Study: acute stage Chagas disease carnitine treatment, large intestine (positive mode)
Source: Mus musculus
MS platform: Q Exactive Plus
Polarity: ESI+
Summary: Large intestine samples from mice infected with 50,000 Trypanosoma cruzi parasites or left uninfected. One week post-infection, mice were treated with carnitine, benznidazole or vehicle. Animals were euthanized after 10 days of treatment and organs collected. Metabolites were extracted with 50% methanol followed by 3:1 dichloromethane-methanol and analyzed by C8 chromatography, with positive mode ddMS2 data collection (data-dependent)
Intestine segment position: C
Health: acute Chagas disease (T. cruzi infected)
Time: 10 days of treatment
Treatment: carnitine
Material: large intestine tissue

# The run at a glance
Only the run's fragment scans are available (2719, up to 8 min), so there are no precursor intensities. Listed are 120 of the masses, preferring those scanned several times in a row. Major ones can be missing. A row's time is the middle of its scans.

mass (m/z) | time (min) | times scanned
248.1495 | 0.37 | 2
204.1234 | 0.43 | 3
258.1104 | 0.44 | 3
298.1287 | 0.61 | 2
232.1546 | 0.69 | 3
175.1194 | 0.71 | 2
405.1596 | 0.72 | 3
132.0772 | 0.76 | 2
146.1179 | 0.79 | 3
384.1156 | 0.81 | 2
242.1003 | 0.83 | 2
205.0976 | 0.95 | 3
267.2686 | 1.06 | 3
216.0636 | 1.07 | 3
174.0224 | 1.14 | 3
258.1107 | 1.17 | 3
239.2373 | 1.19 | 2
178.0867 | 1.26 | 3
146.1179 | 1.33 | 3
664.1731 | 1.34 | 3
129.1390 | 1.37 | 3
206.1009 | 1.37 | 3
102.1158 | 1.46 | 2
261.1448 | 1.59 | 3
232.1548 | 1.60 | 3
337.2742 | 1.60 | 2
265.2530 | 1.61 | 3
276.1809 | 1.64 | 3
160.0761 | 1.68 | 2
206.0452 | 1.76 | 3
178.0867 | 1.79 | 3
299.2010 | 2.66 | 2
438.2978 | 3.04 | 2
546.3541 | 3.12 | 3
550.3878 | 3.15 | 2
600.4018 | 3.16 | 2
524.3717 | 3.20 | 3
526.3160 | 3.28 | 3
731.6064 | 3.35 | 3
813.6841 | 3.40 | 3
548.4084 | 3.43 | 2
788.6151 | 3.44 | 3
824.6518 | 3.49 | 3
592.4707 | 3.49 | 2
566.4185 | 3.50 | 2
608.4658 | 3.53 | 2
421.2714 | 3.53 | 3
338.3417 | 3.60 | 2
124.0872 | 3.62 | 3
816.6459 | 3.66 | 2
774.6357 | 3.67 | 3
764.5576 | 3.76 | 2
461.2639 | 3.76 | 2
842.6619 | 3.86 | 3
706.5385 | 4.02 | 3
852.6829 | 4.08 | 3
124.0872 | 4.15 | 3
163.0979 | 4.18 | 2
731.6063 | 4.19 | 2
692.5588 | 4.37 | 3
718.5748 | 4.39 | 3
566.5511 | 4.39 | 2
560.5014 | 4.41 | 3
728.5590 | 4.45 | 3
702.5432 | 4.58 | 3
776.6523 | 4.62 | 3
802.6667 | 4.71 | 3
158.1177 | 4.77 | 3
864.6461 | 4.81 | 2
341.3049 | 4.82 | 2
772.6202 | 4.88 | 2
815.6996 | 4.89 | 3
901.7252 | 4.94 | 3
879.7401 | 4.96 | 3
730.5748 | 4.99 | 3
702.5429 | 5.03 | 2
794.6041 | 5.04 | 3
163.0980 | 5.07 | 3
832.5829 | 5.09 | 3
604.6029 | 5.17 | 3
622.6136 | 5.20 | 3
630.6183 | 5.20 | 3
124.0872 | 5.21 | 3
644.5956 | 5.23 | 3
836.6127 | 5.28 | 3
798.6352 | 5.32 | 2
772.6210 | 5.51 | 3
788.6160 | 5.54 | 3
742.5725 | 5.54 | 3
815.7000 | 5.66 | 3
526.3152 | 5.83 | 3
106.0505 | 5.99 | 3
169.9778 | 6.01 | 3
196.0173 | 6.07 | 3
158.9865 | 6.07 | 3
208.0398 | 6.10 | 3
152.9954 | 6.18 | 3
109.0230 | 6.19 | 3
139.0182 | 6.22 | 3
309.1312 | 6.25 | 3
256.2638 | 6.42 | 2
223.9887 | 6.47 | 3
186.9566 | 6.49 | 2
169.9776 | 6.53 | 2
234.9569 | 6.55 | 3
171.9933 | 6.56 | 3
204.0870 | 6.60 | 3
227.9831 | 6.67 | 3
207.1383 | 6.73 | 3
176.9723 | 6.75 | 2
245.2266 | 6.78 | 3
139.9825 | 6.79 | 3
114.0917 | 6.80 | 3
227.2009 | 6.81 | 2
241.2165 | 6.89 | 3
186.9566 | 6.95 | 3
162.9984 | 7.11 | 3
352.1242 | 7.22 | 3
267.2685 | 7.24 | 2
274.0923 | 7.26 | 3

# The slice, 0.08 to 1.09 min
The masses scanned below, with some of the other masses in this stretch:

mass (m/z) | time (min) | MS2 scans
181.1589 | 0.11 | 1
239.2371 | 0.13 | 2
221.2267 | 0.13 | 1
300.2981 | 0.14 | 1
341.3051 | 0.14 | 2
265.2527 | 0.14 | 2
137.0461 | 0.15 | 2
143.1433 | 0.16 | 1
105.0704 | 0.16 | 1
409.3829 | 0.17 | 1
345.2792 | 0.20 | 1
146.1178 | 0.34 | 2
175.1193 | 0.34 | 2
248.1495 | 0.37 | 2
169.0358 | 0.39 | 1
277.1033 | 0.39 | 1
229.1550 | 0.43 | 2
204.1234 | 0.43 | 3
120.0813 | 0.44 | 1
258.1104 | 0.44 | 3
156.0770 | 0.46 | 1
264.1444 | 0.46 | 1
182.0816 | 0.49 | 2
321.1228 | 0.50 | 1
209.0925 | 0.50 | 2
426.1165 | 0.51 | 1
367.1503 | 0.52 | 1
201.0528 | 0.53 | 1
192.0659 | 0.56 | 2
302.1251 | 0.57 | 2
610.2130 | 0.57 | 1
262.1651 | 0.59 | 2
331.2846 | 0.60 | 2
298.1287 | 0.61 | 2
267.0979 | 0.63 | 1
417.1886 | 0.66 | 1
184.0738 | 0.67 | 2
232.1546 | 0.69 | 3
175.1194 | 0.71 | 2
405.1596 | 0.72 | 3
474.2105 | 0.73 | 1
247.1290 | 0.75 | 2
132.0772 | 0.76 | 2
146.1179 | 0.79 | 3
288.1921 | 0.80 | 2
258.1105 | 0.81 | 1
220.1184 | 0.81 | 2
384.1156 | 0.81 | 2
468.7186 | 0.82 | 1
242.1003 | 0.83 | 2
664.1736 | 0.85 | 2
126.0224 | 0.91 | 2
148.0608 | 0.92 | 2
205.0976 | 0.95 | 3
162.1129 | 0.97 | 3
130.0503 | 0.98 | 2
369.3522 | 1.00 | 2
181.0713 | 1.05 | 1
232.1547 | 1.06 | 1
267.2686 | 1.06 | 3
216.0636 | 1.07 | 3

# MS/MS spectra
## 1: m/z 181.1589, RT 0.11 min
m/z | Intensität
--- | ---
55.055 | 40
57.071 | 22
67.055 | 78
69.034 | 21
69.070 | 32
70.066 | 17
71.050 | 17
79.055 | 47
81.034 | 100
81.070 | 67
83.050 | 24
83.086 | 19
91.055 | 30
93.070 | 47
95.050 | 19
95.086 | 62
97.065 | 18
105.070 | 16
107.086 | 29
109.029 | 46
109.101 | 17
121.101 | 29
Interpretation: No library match. Formula: undetermined. By mass alone: 121.101 C9H13+, 109.101 C8H13+, 107.086 C8H11+, 97.065 C6H9O+, 95.086 C7H11+, 95.050 C6H7O+, 93.070 C7H9+, 83.086 C6H11+, 83.050 C5H7O+, 81.070 C6H9+, 81.034 C5H5O+, 79.055 C6H7+, 71.050 C4H7O+, 69.070 C5H9+, 69.034 C4H5O+, 67.055 C5H7+, 57.071 C4H9+, 55.055 C4H7+.

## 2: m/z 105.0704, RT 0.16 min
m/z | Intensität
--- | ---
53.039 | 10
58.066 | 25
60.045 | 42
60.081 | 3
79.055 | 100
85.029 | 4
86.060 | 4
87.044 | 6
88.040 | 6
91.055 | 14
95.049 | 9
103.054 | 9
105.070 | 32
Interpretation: The ion is C8H9+. Possibly formed in the source. Estimated probability 0.92.
Assigned peaks: 53.039 C4H5+ loss of C4H4; 79.055 C6H7+ loss of C2H2; 91.055 C7H7+ loss of CH2; 105.070 precursor

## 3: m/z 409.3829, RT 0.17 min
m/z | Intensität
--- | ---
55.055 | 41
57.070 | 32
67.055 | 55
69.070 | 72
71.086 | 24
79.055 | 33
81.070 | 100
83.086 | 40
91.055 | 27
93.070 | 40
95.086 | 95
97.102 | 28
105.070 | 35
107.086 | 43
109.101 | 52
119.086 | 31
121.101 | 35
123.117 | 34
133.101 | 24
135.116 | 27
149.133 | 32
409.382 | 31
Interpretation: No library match. Formula: undetermined. By mass alone: 149.133 C11H17+, 133.101 C10H13+, 123.117 C9H15+, 121.101 C9H13+, 119.086 C9H11+, 109.101 C8H13+, 107.086 C8H11+, 105.070 C8H9+, 97.102 C7H13+, 95.086 C7H11+, 93.070 C7H9+, 91.055 C7H7+, 83.086 C6H11+, 81.070 C6H9+, 79.055 C6H7+, 71.086 C5H11+, 69.070 C5H9+, 67.055 C5H7+, 57.070 C4H9+, 55.055 C4H7+. Possible markers: 91.055 (benzyl or tropylium).

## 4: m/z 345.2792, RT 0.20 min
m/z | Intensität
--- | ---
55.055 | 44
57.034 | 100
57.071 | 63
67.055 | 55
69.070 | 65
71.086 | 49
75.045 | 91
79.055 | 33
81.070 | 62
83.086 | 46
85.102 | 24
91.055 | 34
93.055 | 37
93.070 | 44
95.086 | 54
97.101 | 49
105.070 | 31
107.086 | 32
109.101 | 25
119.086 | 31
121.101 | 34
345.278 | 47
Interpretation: Ion formula probably C23H37O2+. Estimated probability 0.89.
Assigned peaks: 55.055 C4H7+; 57.034 C3H5O+; 57.071 C4H9+; 67.055 C5H7+; 69.070 C5H9+; 71.086 C5H11+; 75.045 C3H7O2+; 79.055 C6H7+; 81.070 C6H9+; 83.086 C6H11+; 85.102 C6H13+; 91.055 C7H7+; 93.070 C7H9+; 95.086 C7H11+; 97.101 C7H13+; 105.070 C8H9+; 107.086 C8H11+; 109.101 C8H13+; 119.086 C9H11+; 121.101 C9H13+; 345.278 precursor

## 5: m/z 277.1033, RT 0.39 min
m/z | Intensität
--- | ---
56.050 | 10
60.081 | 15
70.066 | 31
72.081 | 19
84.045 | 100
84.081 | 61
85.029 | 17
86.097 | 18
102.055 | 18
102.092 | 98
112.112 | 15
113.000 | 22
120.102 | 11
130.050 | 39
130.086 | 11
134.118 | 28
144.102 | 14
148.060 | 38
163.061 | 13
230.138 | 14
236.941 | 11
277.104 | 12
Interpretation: Tentatively .gamma.-Glutamyl-L-glutamic Acid, NC(CCC(=O)NC(CCC(=O)O)C(=O)O)C(=O)O or a related isomer (C10H16N2O7, [M+H]+). Estimated probability 0.58.
Assigned peaks: 56.050 C3H6N+; 60.081 C3H10N+; 70.066 C4H8N+; 72.081 C4H10N+; 84.045 C4H6NO+ loss of C6H11NO6; 84.081 C5H10N+ loss of C5H7NO7; 85.029 C4H5O2+ loss of C6H12N2O5; 86.097 C5H12N+ loss of C5H5NO7; 102.055 C4H8NO2+ loss of C6H9NO5; 102.092 C5H12NO+ loss of C5H5NO6; 112.112 C7H14N+ loss of C3H3NO7; 120.102 C5H14NO2+ loss of C5H3NO5; 130.050 C5H8NO3+ loss of C5H9NO4; 130.086 C6H12NO2+ loss of C4H5NO5; 144.102 C7H14NO2+ loss of C3H3NO5; 148.060 C5H10NO4+ loss of C5H7NO3; 163.061 C6H11O5+ loss of C4H6N2O2; 277.104 precursor
Candidates for C10H16N2O7 [M+H]+, with the chance of each: .gamma.-Glutamyl-L-glutamic Acid, NC(CCC(=O)NC(CCC(=O)O)C(=O)O)C(=O)O, p=0.44; Glu-glu, NC(CCC(=O)O)C(=O)NC(CCC(=O)O)C(=O)O, p=0.11; other, p=0.45

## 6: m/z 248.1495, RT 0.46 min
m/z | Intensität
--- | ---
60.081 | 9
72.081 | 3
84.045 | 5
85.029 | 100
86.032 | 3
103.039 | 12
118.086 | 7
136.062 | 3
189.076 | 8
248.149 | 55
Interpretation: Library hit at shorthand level: CAR 4:0;O | C11H21NO5 | [M+H]+. Only the carbons, unsaturation and extra oxygens of the chain are known. (acylcarnitine).
Assigned peaks: 60.081 C3H10N+ loss of C8H12O5; 85.029 C4H5O2+ loss of C7H17NO3; 103.039 C4H7O3+ loss of C7H15NO2; 189.076 C8H13O5+ loss of C3H9N; 248.149 precursor

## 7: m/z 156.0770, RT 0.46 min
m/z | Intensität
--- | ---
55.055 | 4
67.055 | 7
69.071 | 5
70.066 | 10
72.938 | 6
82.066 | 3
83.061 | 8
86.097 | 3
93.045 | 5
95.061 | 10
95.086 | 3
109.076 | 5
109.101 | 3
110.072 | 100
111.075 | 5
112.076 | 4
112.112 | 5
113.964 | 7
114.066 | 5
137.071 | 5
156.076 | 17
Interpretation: C6H10N3O2+; most likely C6H9N3O2 as [M+H]+. No structure assigned. Estimated probability 0.91.
Assigned peaks: 67.055 C5H7+ loss of CH3N3O2; 69.071 C5H9+ loss of CHN3O2; 70.066 C4H8N+ loss of C2H2N2O2; 83.061 C4H7N2+ loss of C2H3NO2; 93.045 C5H5N2+ loss of CH5NO2; 95.061 C5H7N2+ loss of CH3NO2; 110.072 C5H8N3+ loss of CH2O2; 114.066 C4H8N3O+ loss of C2H2O; 156.076 precursor
Candidates for C6H9N3O2 [M+H]+, with the chance of each: histidine, NC(Cc1c[nH]cn1)C(=O)O, p=0.38; Cc1ncc(N)n1CC(=O)O (in silico), p=0.07; 3-Imidazolyl-alanine, NC(Cc1ncc[nH]1)C(=O)O, p=0.05; other, p=0.50

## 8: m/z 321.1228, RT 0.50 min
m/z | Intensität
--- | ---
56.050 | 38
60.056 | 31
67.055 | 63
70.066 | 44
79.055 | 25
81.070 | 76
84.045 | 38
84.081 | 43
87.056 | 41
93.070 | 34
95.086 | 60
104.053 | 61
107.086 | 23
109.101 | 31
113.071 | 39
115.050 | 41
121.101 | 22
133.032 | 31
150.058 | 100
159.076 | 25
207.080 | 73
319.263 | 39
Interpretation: C11H21N4O5S+; most likely C11H20N4O5S as [M+H]+. No structure assigned. Estimated probability 0.99.
Assigned peaks: 56.050 C3H6N+; 67.055 C5H7+; 70.066 C4H8N+; 79.055 C6H7+; 81.070 C6H9+; 84.045 C4H6NO+; 84.081 C5H10N+; 87.056 C3H7N2O+; 93.070 C7H9+; 95.086 C7H11+; 104.053 C4H10NS+; 107.086 C8H11+; 109.101 C8H13+; 113.071 C5H9N2O+; 115.050 C4H7N2O2+; 121.101 C9H13+; 133.032 C5H9O2S+ loss of C6H12N4O3; 150.058 C5H12NO2S+ loss of C6H9N3O3; 159.076 C6H11N2O3+ loss of C5H10N2O2S; 207.080 C7H15N2O3S+ loss of C4H6N2O2
Candidates for C11H20N4O5S [M+H]+, with the chance of each: CSCCC(NC(=O)CNC(=O)CNC(=O)CN)C(=O)O (in silico), p=0.23; other, p=0.77

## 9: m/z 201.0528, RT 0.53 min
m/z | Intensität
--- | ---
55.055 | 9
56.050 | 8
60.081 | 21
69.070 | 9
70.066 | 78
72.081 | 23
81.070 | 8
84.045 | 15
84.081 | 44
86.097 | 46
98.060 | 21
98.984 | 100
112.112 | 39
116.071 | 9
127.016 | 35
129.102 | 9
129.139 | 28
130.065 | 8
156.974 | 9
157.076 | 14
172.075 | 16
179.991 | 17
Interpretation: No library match. Formula: undetermined. By mass alone: 98.060 C5H8NO+, 84.081 C5H10N+, 84.045 C4H6NO+, 81.070 C6H9+, 72.081 C4H10N+, 70.066 C4H8N+, 60.081 C3H10N+, 56.050 C3H6N+, 55.055 C4H7+. Possible markers: 84.081 (lysine or pipecolate immonium), 70.066 (proline immonium).

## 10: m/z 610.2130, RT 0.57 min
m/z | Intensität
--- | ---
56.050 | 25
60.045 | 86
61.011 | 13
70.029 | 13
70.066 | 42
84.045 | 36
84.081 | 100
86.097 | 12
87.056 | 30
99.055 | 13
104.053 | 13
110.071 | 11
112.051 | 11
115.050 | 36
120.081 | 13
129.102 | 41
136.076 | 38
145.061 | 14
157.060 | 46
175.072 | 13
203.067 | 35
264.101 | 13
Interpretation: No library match. Formula: undetermined. By mass alone: 145.061 C5H9N2O3+, 136.076 C8H10NO+, 129.102 C6H13N2O+, 120.081 C8H10N+, 115.050 C4H7N2O2+, 112.051 C4H6N3O+, 110.071 C5H8N3+, 99.055 C4H7N2O+, 87.056 C3H7N2O+, 86.097 C5H12N+, 84.081 C5H10N+, 84.045 C4H6NO+, 70.066 C4H8N+, 70.029 C3H4NO+, 60.045 C2H6NO+, 56.050 C3H6N+. Possible markers: 136.076 (tyrosine immonium), 84.081 (lysine or pipecolate immonium), 84.045 (glutamate or glutamine fragment).

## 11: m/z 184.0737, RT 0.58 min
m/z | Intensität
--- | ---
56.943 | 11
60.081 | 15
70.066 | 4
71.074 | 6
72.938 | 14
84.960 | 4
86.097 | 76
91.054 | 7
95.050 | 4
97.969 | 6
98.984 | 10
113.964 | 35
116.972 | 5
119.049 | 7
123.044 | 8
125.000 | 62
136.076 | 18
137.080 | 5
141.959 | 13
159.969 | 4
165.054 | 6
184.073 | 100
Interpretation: The ion is C7H15KNO2+. Another ion of the same compound would help confirm this. Estimated probability 0.98.
Assigned peaks: 60.081 C3H10N+ loss of C4H5KO2; 70.066 C4H8N+ loss of C3H7KO2; 86.097 C5H12N+ loss of C2H3KO2; 91.054 C7H7+; 95.050 C6H7O+; 98.984 C2H4KO2+ loss of C5H11N; 125.000 C4H6KO2+ loss of C3H9N; 184.073 precursor

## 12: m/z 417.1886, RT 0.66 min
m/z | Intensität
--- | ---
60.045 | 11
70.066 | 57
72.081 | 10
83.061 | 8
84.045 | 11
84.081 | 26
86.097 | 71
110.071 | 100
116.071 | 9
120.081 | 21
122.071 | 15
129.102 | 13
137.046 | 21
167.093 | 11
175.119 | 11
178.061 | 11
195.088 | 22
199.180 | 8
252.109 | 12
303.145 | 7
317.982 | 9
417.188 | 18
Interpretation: C19H25N6O5+; most likely C19H24N6O5 as [M+H]+. No structure assigned. Estimated probability 0.97. Class: Polypeptides.
Assigned peaks: 60.045 C2H6NO+; 70.066 C4H8N+; 72.081 C4H10N+; 83.061 C4H7N2+; 84.045 C4H6NO+; 84.081 C5H10N+; 86.097 C5H12N+; 110.071 C5H8N3+; 116.071 C5H10NO2+; 120.081 C8H10N+; 122.071 C6H8N3+; 129.102 C6H13N2O+; 167.093 C7H11N4O+; 175.119 C6H15N4O2+; 178.061 C8H8N3O2+; 195.088 C8H11N4O2+; 252.109 C10H14N5O3+ loss of C9H11NO2; 303.145 C15H19N4O3+ loss of C4H6N2O2; 417.188 precursor
Candidates for C19H24N6O5 [M+H]+, with the chance of each: NCC(=O)NCC(=O)NC(Cc1cnc[nH]1)C(=O)NC(Cc1ccccc1)C(=O)O (in silico), p=0.13; NC(Cc1cnc[nH]1)C(=O)NCC(=O)NCC(=O)NC(Cc1ccccc1)C(=O)O (in silico), p=0.05; other, p=0.82

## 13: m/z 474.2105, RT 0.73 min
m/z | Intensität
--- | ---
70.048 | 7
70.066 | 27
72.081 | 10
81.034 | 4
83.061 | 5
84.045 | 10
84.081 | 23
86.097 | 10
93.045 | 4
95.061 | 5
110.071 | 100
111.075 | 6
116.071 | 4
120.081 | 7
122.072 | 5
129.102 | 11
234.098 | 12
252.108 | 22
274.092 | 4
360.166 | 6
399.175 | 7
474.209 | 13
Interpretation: C21H28N7O6+; most likely C21H27N7O6 as [M+H]+. No structure assigned. Estimated probability 0.92. Class: Polypeptides.
Assigned peaks: 70.066 C4H8N+; 72.081 C4H10N+; 81.034 C5H5O+; 83.061 C4H7N2+; 84.045 C4H6NO+; 84.081 C5H10N+; 86.097 C5H12N+; 93.045 C5H5N2+; 95.061 C5H7N2+; 110.071 C5H8N3+; 120.081 C8H10N+; 122.072 C6H8N3+; 129.102 C6H13N2O+; 474.209 precursor
Candidates for C21H27N7O6 [M+H]+, with the chance of each: NCC(=O)NCC(=O)NC(Cc1cnc[nH]1)C(=O)NC(Cc1ccccc1)C(=O)NCC(=O)O (in silico), p=0.19; other, p=0.81

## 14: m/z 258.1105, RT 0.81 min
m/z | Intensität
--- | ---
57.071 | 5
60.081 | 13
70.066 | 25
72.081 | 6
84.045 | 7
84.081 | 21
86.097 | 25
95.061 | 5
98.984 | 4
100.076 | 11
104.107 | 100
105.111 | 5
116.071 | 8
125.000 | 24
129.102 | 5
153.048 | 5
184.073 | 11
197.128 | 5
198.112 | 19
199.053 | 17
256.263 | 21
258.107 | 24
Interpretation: The ion is C8H21NO6P+. Estimated probability 0.92.
Assigned peaks: 57.071 C4H9+; 60.081 C3H10N+ loss of C5H11O6P; 70.066 C4H8N+; 72.081 C4H10N+ loss of C4H11O6P; 84.045 C4H6NO+; 84.081 C5H10N+; 86.097 C5H12N+ loss of C3H9O6P; 98.984 H4O4P+ loss of C8H17NO2; 100.076 C5H10NO+; 104.107 C5H14NO+ loss of C3H7O5P; 116.071 C5H10NO2+; 125.000 C2H6O4P+ loss of C6H15NO2; 184.073 C5H15NO4P+ loss of C3H6O2

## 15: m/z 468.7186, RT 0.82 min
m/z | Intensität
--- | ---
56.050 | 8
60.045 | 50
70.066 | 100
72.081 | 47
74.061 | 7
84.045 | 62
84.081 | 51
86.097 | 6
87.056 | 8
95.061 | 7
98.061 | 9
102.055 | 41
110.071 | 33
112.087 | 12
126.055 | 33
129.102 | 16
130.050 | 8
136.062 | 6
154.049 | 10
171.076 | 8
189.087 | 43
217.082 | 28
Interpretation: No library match. Formula: undetermined. By mass alone: 171.076 C7H11N2O3+, 136.062 C5H6N5+, 130.050 C5H8NO3+, 112.087 C5H10N3+, 110.071 C5H8N3+, 102.055 C4H8NO2+, 98.061 C5H8NO+, 95.061 C5H7N2+, 87.056 C3H7N2O+, 86.097 C5H12N+, 84.081 C5H10N+, 84.045 C4H6NO+, 74.061 C3H8NO+, 72.081 C4H10N+, 70.066 C4H8N+, 60.045 C2H6NO+, 56.050 C3H6N+. Possible markers: 110.071 (histidine immonium), 84.081 (lysine or pipecolate immonium), 84.045 (glutamate or glutamine fragment).

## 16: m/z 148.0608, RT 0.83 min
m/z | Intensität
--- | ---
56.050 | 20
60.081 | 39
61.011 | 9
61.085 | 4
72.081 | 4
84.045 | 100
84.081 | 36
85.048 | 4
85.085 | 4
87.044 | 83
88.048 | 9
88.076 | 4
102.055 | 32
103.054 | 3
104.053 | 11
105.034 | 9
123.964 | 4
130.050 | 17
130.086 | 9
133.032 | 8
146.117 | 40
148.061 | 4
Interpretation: The ion is C5H10NO4+. Estimated probability 1.00. Class: Carboxylic acids and derivatives.
Assigned peaks: 56.050 C3H6N+ loss of C2H4O4; 60.081 C3H10N+ loss of C2O4; 84.045 C4H6NO+ loss of CH2O2 + H2O; 87.044 C4H7O2+ loss of CH3NO2; 102.055 C4H8NO2+ loss of CH2O2; 130.050 C5H8NO3+ loss of H2O; 148.061 precursor

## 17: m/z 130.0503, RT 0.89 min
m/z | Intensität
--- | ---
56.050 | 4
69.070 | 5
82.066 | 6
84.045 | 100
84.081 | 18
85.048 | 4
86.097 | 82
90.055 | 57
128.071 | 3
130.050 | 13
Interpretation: The ion is C5H8NO3+. Estimated probability 0.99. Class: Carboxylic acids and derivatives.
Assigned peaks: 56.050 C3H6N+ loss of C2H2O3; 84.045 C4H6NO+ loss of CH2O2; 130.050 precursor

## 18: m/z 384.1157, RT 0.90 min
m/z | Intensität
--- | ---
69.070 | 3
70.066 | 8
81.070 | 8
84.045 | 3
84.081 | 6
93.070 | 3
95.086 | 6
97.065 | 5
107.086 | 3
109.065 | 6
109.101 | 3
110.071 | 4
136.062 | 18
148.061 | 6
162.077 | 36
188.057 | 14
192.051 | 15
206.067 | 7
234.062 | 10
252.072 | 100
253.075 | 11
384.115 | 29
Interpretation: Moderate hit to S-N6-succinyladenosine, O=C(O)CC(Nc1ncnc2c1ncn2C1OC(CO)C(O)C1O)C(=O)O; C14H17N5O8 as [M+H]+. The formula is firmer than the structure. Class: Purine nucleosides.

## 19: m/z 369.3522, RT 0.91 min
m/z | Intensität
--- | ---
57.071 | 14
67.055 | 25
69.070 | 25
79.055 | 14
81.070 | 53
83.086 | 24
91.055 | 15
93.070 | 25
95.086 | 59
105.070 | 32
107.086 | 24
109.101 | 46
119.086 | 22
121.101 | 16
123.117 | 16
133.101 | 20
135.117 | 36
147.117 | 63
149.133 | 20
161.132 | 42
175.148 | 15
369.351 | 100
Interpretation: The ion is C27H45+. Estimated probability 1.00. Class: Steroids and steroid derivatives.
Assigned peaks: 57.071 C4H9+; 67.055 C5H7+; 69.070 C5H9+; 79.055 C6H7+; 81.070 C6H9+; 83.086 C6H11+; 91.055 C7H7+; 93.070 C7H9+; 95.086 C7H11+; 105.070 C8H9+; 107.086 C8H11+; 109.101 C8H13+; 119.086 C9H11+; 121.101 C9H13+; 123.117 C9H15+; 133.101 C10H13+; 135.117 C10H15+; 147.117 C11H15+; 149.133 C11H17+; 161.132 C12H17+; 175.148 C13H19+ loss of C14H26; 369.351 precursor

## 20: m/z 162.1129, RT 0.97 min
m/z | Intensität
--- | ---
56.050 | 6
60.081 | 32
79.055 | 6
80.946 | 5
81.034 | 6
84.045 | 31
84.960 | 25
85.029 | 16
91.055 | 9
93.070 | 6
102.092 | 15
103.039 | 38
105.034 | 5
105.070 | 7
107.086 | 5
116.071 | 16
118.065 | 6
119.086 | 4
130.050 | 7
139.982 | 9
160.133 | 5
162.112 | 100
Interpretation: The ion is C7H16NO3+. Estimated probability 0.94.
Assigned peaks: 56.050 C3H6N+ loss of C4H10O3; 60.081 C3H10N+ loss of C4H6O3; 79.055 C6H7+; 81.034 C5H5O+; 84.045 C4H6NO+; 85.029 C4H5O2+; 91.055 C7H7+; 102.092 C5H12NO+ loss of C2H4O2; 103.039 C4H7O3+ loss of C3H9N; 116.071 C5H10NO2+ loss of C2H6O; 162.112 precursor

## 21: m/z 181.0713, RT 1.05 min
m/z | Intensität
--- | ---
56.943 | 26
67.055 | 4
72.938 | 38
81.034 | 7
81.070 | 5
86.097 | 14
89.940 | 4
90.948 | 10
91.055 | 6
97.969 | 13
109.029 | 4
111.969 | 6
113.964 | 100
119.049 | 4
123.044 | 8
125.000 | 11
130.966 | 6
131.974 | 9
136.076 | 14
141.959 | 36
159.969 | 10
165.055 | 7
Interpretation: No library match. Formula: undetermined.

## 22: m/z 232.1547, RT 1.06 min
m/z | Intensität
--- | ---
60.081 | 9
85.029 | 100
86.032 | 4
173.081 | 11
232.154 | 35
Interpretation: Lipid CAR 4:0 (C11H21NO4, [M+H]+), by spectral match. (acylcarnitine).
Assigned peaks: 60.081 C3H10N+ loss of C8H12O4; 85.029 C4H5O2+ loss of C7H17NO2; 173.081 C8H13O4+ loss of C3H9N; 232.154 precursor

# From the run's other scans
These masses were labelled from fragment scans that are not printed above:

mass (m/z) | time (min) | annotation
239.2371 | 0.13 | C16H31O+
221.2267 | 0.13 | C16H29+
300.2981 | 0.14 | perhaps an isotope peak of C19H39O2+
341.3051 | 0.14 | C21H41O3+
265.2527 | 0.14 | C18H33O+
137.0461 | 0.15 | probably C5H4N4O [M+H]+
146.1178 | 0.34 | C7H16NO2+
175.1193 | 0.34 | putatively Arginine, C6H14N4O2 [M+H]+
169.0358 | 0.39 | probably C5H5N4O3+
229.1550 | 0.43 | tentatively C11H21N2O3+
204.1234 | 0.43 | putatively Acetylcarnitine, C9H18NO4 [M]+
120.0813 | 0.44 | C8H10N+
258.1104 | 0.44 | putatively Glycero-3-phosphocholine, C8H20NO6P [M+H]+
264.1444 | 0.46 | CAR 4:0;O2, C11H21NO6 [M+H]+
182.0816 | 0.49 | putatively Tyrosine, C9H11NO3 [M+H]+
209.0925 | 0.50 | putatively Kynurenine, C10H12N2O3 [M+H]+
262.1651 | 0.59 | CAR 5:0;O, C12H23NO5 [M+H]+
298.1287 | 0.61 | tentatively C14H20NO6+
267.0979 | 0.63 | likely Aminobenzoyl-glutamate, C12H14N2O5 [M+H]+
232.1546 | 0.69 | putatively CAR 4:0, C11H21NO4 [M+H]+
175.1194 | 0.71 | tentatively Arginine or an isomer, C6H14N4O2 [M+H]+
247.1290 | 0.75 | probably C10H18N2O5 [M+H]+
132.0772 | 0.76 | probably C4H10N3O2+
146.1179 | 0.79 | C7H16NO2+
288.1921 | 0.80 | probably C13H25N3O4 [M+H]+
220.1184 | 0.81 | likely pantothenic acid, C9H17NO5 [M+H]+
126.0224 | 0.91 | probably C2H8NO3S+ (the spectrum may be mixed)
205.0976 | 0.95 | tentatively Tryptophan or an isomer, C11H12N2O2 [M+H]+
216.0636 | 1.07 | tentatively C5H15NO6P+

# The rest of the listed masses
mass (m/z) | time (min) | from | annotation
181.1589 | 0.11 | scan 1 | unlabelled
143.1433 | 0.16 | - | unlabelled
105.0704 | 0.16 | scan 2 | probably C8H9+
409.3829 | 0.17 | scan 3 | unlabelled
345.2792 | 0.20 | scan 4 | tentatively C23H37O2+
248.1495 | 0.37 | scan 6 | putatively CAR 4:0;O, C11H21NO5 [M+H]+
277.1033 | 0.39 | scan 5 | tentatively .gamma.-Glutamyl-L-glutamic Acid or an isomer, C10H16N2O7 [M+H]+
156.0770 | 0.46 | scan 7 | probably C6H9N3O2 [M+H]+
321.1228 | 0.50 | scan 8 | probably C11H20N4O5S [M+H]+
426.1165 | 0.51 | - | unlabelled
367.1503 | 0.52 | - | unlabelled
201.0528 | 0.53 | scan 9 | unlabelled
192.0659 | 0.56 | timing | probably [M+H-NH3]+ of the molecule that gives 209.0925 (putatively Kynurenine)
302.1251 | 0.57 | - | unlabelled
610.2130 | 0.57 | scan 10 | unlabelled
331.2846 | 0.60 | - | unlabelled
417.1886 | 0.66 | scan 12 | probably C19H24N6O5 [M+H]+
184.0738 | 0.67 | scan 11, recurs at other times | probably C7H15KNO2+ (perhaps background, or a peak's tail)
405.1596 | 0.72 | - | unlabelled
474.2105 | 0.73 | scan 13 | probably C21H27N7O6 [M+H]+
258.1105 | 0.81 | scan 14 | C8H21NO6P+
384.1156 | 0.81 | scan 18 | tentatively S-N6-succinyladenosine or an isomer, C14H17N5O8 [M+H]+
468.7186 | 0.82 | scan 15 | unlabelled
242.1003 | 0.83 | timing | probably [M+Na]+ of the molecule that gives 220.1184 (likely pantothenic acid)
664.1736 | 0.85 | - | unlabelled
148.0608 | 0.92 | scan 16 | C5H10NO4+
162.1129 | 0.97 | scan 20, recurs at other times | C7H16NO3+ (perhaps background, or a peak's tail)
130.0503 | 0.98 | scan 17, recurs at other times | C5H8NO3+ (perhaps background, or a peak's tail)
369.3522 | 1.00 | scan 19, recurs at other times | C27H45+ (perhaps background, or a peak's tail)
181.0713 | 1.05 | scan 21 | unlabelled
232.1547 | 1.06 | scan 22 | putatively CAR 4:0, C11H21NO4 [M+H]+
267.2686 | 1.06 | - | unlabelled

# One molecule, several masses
- At 0.50 min, 2 masses probably come from one molecule, putatively Kynurenine (C10H12N2O3): 209.0925 [M+H]+ and 192.0659 [M+H-NH3]+.
- At 0.81 min, 2 masses probably come from one molecule, likely pantothenic acid (C9H17NO5): 220.1184 [M+H]+ and 242.1003 [M+Na]+.